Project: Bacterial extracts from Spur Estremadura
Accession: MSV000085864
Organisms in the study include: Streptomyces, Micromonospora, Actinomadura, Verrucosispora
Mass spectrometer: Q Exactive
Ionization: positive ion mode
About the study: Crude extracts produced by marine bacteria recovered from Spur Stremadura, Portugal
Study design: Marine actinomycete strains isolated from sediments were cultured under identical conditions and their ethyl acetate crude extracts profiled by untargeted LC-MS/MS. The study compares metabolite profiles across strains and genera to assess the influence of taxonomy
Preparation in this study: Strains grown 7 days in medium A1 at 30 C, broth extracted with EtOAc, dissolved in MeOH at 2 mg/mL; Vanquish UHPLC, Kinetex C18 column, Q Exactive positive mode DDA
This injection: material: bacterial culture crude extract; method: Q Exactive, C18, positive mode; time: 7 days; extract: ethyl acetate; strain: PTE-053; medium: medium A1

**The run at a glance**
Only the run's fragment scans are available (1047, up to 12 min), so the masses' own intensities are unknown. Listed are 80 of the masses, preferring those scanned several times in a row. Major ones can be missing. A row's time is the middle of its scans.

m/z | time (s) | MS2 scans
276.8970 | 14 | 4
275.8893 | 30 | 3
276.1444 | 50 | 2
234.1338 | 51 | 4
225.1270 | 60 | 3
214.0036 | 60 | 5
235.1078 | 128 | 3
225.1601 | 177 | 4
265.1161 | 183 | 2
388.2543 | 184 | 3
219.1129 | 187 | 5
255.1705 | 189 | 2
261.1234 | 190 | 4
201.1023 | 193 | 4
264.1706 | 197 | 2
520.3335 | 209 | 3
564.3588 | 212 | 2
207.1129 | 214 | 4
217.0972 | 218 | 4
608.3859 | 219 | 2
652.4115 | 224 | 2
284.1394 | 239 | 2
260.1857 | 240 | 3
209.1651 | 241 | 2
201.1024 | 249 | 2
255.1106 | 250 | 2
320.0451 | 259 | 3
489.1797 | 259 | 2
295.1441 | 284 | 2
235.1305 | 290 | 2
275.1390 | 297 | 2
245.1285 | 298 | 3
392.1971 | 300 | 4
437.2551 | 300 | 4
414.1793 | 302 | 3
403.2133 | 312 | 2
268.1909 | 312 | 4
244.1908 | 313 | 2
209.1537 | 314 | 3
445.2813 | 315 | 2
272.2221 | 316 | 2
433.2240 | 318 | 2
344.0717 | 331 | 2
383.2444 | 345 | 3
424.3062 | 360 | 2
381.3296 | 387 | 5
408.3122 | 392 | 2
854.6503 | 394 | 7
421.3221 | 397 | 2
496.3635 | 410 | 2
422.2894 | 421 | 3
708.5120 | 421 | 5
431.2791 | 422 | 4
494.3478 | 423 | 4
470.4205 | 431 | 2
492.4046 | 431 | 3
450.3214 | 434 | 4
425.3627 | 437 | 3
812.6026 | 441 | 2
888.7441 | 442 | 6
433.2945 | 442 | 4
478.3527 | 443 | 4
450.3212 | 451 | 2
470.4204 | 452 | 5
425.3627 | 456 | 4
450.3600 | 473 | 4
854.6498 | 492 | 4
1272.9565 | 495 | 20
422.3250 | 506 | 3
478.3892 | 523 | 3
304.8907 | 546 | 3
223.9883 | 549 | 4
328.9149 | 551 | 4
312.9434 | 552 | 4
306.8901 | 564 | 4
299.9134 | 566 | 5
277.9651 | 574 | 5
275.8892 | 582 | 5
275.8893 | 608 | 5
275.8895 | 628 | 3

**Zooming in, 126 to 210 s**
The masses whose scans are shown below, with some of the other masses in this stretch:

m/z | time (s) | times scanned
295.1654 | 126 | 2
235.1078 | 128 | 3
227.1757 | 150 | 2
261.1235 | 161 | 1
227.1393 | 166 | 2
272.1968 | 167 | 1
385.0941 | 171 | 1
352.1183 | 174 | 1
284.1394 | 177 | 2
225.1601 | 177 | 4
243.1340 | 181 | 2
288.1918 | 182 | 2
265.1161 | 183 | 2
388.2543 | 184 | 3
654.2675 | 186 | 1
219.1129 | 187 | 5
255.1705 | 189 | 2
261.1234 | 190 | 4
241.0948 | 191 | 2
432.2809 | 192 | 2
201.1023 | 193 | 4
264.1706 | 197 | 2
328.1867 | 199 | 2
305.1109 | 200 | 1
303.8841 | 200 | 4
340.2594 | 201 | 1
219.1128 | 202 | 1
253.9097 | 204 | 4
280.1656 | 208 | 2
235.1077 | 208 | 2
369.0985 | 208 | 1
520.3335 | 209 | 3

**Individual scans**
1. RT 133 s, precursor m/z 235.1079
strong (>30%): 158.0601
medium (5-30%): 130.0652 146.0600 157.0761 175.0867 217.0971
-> [M+H]+ of C12H14N2O3; best candidate, uncertain: Bacilsubteramide A, CC(=O)NCCC1(O)C(=O)Nc2ccccc21. (p = 0.68).
Candidates for C12H14N2O3 [M+H]+, with the chance of each:
- Bacilsubteramide A, CC(=O)NCCC1(O)C(=O)Nc2ccccc21 68%
- none of these 32%
Annotated peaks:
- m/z 217.0971 C12H13N2O2+ loss of H2O
- m/z 175.0867 C10H11N2O+ loss of C2H4O2
- m/z 158.0601 C10H8NO+ loss of C2H7NO2
- m/z 157.0761 C10H9N2+ loss of C2H6O3
- m/z 146.0600 C9H8NO+ loss of C3H7NO2
- m/z 130.0652 C9H8N+

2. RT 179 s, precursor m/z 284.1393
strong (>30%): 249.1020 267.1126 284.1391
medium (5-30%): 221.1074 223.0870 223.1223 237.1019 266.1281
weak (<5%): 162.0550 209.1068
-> Ion C16H18N3O2+, likely [M+H]+ of C16H17N3O2; structure open. (p = 0.94).
Annotated peaks:
- m/z 284.1391 C16H18N3O2+ precursor
- m/z 267.1126 C16H15N2O2+ loss of NH3
- m/z 266.1281 C16H16N3O+ loss of H2O
- m/z 249.1020 C16H13N2O+ loss of H2O + NH3
- m/z 237.1019 C15H13N2O+ loss of CH5NO
- m/z 223.1223 C15H15N2+ loss of CH3NO2
- m/z 223.0870 C14H11N2O+ loss of C2H7NO
- m/z 221.1074 C15H13N2+ loss of CH5NO2

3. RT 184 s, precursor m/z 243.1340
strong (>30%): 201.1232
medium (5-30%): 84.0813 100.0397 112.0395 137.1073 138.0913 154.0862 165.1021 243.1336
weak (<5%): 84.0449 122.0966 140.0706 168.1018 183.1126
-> C11H18N2O4, seen as [M+H]+. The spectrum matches UNII-73HDP58ZFK, C(CCCCN(O)C(C)=O)N1C(=O)CCC1=O (MSI level 2). Ambiguous: CC(=O)N(O)CCCCCn1c(O)ccc1O fits too.
Annotated peaks:
- m/z 243.1336 C11H19N2O4+ precursor
- m/z 201.1232 C9H17N2O3+ loss of C2H2O
- m/z 183.1126 C9H15N2O2+ loss of C2H4O2
- m/z 168.1018 C9H14NO2+ loss of C2H5NO2
- m/z 165.1021 C9H13N2O+ loss of C2H6O3
- m/z 154.0862 C8H12NO2+ loss of C3H7NO2
- m/z 140.0706 C7H10NO2+
- m/z 138.0913 C8H12NO+
- m/z 137.1073 C8H13N2+
- m/z 122.0966 C8H12N+
- m/z 112.0395 C5H6NO2+
- m/z 100.0397 C4H6NO2+
- m/z 84.0813 C5H10N+

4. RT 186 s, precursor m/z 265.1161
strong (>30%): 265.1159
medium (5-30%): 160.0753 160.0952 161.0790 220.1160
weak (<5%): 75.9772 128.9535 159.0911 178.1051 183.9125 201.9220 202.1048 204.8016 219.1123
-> Appears at about the same time as scan 3, and the two masses fit one molecule, C11H18N2O4, as [M+H]+ there and [M+Na]+ here. So this ion is probably C11H18N2NaO4+.

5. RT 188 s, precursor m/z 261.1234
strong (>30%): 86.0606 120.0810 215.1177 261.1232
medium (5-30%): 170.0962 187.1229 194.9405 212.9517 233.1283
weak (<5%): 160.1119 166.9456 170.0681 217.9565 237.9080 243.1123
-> Tentative: cyclo(-L-Phe-D-6-Hyp) (C14H16N2O3, [M+H]+), O=C1C(Cc2ccccc2)NC(=O)C2(O)CCCN12, or a close isomer.
Annotated peaks:
- m/z 261.1232 C14H17N2O3+ precursor
- m/z 215.1177 C13H15N2O+ loss of CH2O2
- m/z 187.1229 C12H15N2+ loss of C2H2O3
- m/z 170.0962 C12H12N+ loss of C2H5NO3
- m/z 160.1119 C11H14N+
- m/z 120.0810 C8H10N+
- m/z 86.0606 C4H8NO+

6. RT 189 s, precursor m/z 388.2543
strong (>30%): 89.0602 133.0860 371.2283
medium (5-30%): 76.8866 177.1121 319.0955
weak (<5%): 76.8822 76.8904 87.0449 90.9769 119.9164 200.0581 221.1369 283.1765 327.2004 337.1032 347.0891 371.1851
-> C16H34O9, seen as [M+NH4]+; assigned to Octaethylene glycol, OCCOCCOCCOCCOCCOCCOCCOCCO. (p = 0.90). Likely class: Organooxygen compounds.
Candidates for C16H34O9 [M+NH4]+, with the chance of each:
- Octaethylene glycol, OCCOCCOCCOCCOCCOCCOCCOCCO 90%
- none of these 10%
Annotated peaks:
- m/z 371.2283 C16H35O9+ loss of NH3
- m/z 177.1121 C8H17O4+
- m/z 133.0860 C6H13O3+
- m/z 89.0602 C4H9O2+

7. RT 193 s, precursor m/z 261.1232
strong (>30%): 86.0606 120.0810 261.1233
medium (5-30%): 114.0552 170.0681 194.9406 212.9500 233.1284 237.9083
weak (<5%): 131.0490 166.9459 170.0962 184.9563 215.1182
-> Level 3: C14H16N2O3 | [M+H]+ | cyclo(Phe-4-Hyp) or isomer | O=C1NC(Cc2ccccc2)C(=O)N2CC(O)CC12 Ambiguous: cyclo(-L-Phe-D-6-Hyp) (O=C1C(Cc2ccccc2)NC(=O)C2(O)CCCN12) fits too.
Annotated peaks:
- m/z 261.1233 C14H17N2O3+ precursor
- m/z 233.1284 C13H17N2O2+ loss of CO
- m/z 215.1182 C13H15N2O+ loss of CH2O2
- m/z 131.0490 C9H7O+
- m/z 120.0810 C8H10N+
- m/z 114.0552 C5H8NO2+

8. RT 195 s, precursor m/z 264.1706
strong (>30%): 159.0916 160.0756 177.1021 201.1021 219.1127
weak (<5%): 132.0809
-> Best ion formula, uncertain: C14H22N3O2+. (p = 0.58).
Annotated peaks:
- m/z 219.1127 C12H15N2O2+ loss of C2H7N
- m/z 201.1021 C12H13N2O+
- m/z 177.1021 C10H13N2O+ loss of C4H9NO
- m/z 160.0756 C10H10NO+
- m/z 159.0916 C10H11N2+

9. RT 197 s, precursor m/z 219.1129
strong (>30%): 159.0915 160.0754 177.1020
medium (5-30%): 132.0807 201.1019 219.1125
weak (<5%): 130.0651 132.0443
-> Composition C12H15N2O2+; not identified further. (p = 1.00).
Annotated peaks:
- m/z 219.1125 C12H15N2O2+ precursor
- m/z 201.1019 C12H13N2O+ loss of H2O
- m/z 177.1020 C10H13N2O+ loss of C2H2O
- m/z 160.0754 C10H10NO+ loss of C2H5NO
- m/z 159.0915 C10H11N2+ loss of C2H4O2
- m/z 132.0807 C9H10N+ loss of C3H5NO2

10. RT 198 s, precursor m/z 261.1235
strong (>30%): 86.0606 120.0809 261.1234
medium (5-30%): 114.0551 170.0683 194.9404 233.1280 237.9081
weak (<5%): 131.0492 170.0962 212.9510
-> Level 3: C14H16N2O3 | [M+H]+ | cyclo(Phe-4-Hyp) or isomer | O=C1NC(Cc2ccccc2)C(=O)N2CC(O)CC12 Could also be cyclo(-L-Phe-D-6-Hyp) (O=C1C(Cc2ccccc2)NC(=O)C2(O)CCCN12).
Annotated peaks:
- m/z 261.1234 C14H17N2O3+ precursor
- m/z 233.1280 C13H17N2O2+ loss of CO
- m/z 131.0492 C9H7O+
- m/z 120.0809 C8H10N+
- m/z 114.0551 C5H8NO2+

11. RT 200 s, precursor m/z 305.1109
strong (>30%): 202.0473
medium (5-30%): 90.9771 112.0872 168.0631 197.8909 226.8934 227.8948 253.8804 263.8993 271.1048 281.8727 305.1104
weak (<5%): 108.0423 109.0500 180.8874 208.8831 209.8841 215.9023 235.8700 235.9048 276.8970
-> Best ion formula, uncertain: C13H18N2NaO5+. (p = 0.56).
Annotated peaks:
- m/z 305.1104 C13H18N2NaO5+ precursor
- m/z 202.0473 C9H9NNaO3+
- m/z 168.0631 C6H11NNaO3+

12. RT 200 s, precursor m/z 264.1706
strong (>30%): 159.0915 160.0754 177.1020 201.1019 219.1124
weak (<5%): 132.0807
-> Best ion formula, uncertain: C14H22N3O2+. (p = 0.58).
Annotated peaks:
- m/z 219.1124 C12H15N2O2+ loss of C2H7N
- m/z 201.1019 C12H13N2O+
- m/z 177.1020 C10H13N2O+ loss of C4H9NO
- m/z 160.0754 C10H10NO+
- m/z 159.0915 C10H11N2+

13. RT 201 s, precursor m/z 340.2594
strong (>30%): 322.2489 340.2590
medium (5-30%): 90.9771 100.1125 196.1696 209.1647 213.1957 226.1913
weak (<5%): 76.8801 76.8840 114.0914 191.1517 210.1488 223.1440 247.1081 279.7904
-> Ion C18H34N3O3+, likely [M+H]+ of C18H33N3O3; structure open. (p = 0.93). Likely class: Lactams.
Candidates for C18H33N3O3 [M+H]+, with the chance of each:
- O=C1CCCCCNC(=O)CCCCC(=O)NCCCCCCN1 (in silico) 18%
- O=C1CCCCCNC(=O)CCCCCNC(=O)CCCCCN1 16%
- none of these 66%
Annotated peaks:
- m/z 340.2590 C18H34N3O3+ precursor
- m/z 322.2489 C18H32N3O2+ loss of H2O
- m/z 226.1913 C12H24N3O+
- m/z 223.1440 C12H19N2O2+
- m/z 213.1957 C12H25N2O+
- m/z 210.1488 C12H20NO2+
- m/z 209.1647 C12H21N2O+
- m/z 196.1696 C12H22NO+
- m/z 114.0914 C6H12NO+
- m/z 100.1125 C6H14N+

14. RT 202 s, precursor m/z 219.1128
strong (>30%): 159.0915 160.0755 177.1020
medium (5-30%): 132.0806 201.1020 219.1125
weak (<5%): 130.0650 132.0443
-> Composition C12H15N2O2+; not identified further. (p = 1.00). Likely class: Indoles and derivatives.
Annotated peaks:
- m/z 219.1125 C12H15N2O2+ precursor
- m/z 201.1020 C12H13N2O+ loss of H2O
- m/z 177.1020 C10H13N2O+ loss of C2H2O
- m/z 160.0755 C10H10NO+ loss of C2H5NO
- m/z 159.0915 C10H11N2+ loss of C2H4O2
- m/z 132.0806 C9H10N+ loss of C3H5NO2

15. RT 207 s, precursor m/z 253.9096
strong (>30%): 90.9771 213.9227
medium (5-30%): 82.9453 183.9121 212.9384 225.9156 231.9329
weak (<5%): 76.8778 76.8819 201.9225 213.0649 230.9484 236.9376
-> Likely inorganic or metal-containing ion. (p = 0.80)

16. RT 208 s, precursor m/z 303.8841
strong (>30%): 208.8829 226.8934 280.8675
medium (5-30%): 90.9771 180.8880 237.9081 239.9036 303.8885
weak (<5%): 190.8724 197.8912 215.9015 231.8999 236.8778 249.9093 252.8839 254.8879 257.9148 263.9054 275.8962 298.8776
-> Likely inorganic or metal-containing ion. (p = 0.80)

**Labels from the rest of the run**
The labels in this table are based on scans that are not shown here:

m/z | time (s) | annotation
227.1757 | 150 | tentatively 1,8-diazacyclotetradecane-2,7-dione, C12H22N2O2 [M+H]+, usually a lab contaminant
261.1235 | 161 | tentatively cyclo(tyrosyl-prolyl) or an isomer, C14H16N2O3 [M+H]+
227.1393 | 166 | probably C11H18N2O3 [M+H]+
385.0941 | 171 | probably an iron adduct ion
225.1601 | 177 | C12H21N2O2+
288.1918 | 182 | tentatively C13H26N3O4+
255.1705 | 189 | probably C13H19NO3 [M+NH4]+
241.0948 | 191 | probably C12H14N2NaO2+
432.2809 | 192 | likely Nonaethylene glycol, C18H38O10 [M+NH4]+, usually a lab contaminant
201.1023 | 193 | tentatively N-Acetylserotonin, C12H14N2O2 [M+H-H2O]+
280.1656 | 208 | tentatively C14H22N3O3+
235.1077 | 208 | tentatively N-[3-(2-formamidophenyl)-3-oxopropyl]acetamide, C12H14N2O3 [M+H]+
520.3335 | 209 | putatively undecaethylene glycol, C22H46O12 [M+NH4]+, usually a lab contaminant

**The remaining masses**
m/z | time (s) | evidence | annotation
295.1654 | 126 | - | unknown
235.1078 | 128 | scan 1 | tentatively Bacilsubteramide A, C12H14N2O3 [M+H]+
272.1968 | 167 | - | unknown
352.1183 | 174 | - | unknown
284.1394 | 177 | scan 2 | probably C16H17N3O2 [M+H]+
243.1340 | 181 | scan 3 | putatively UNII-73HDP58ZFK or an isomer, C11H18N2O4 [M+H]+
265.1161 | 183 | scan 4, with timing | probably [M+Na]+ of the molecule that gives 243.1340 (putatively UNII-73HDP58ZFK or an isomer)
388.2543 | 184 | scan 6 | Octaethylene glycol, C16H34O9 [M+NH4]+, usually a lab contaminant
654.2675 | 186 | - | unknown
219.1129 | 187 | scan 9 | C12H15N2O2+
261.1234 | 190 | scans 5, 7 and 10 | tentatively cyclo(-L-Phe-D-6-Hyp) or an isomer, C14H16N2O3 [M+H]+
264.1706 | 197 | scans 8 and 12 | tentatively C14H22N3O2+
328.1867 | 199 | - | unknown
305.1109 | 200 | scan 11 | tentatively C13H18N2NaO5+
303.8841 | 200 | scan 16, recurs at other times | probably an inorganic or metal-containing ion (perhaps background, or a peak's tail)
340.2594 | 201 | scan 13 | probably C18H33N3O3 [M+H]+
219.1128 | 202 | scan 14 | C12H15N2O2+
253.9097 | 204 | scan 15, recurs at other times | probably an inorganic or metal-containing ion (perhaps background, or a peak's tail)
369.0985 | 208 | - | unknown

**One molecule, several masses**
- At 181 s, 2 masses probably come from one molecule, putatively UNII-73HDP58ZFK or an isomer (C11H18N2O4): 243.1340 [M+H]+ and 265.1161 [M+Na]+.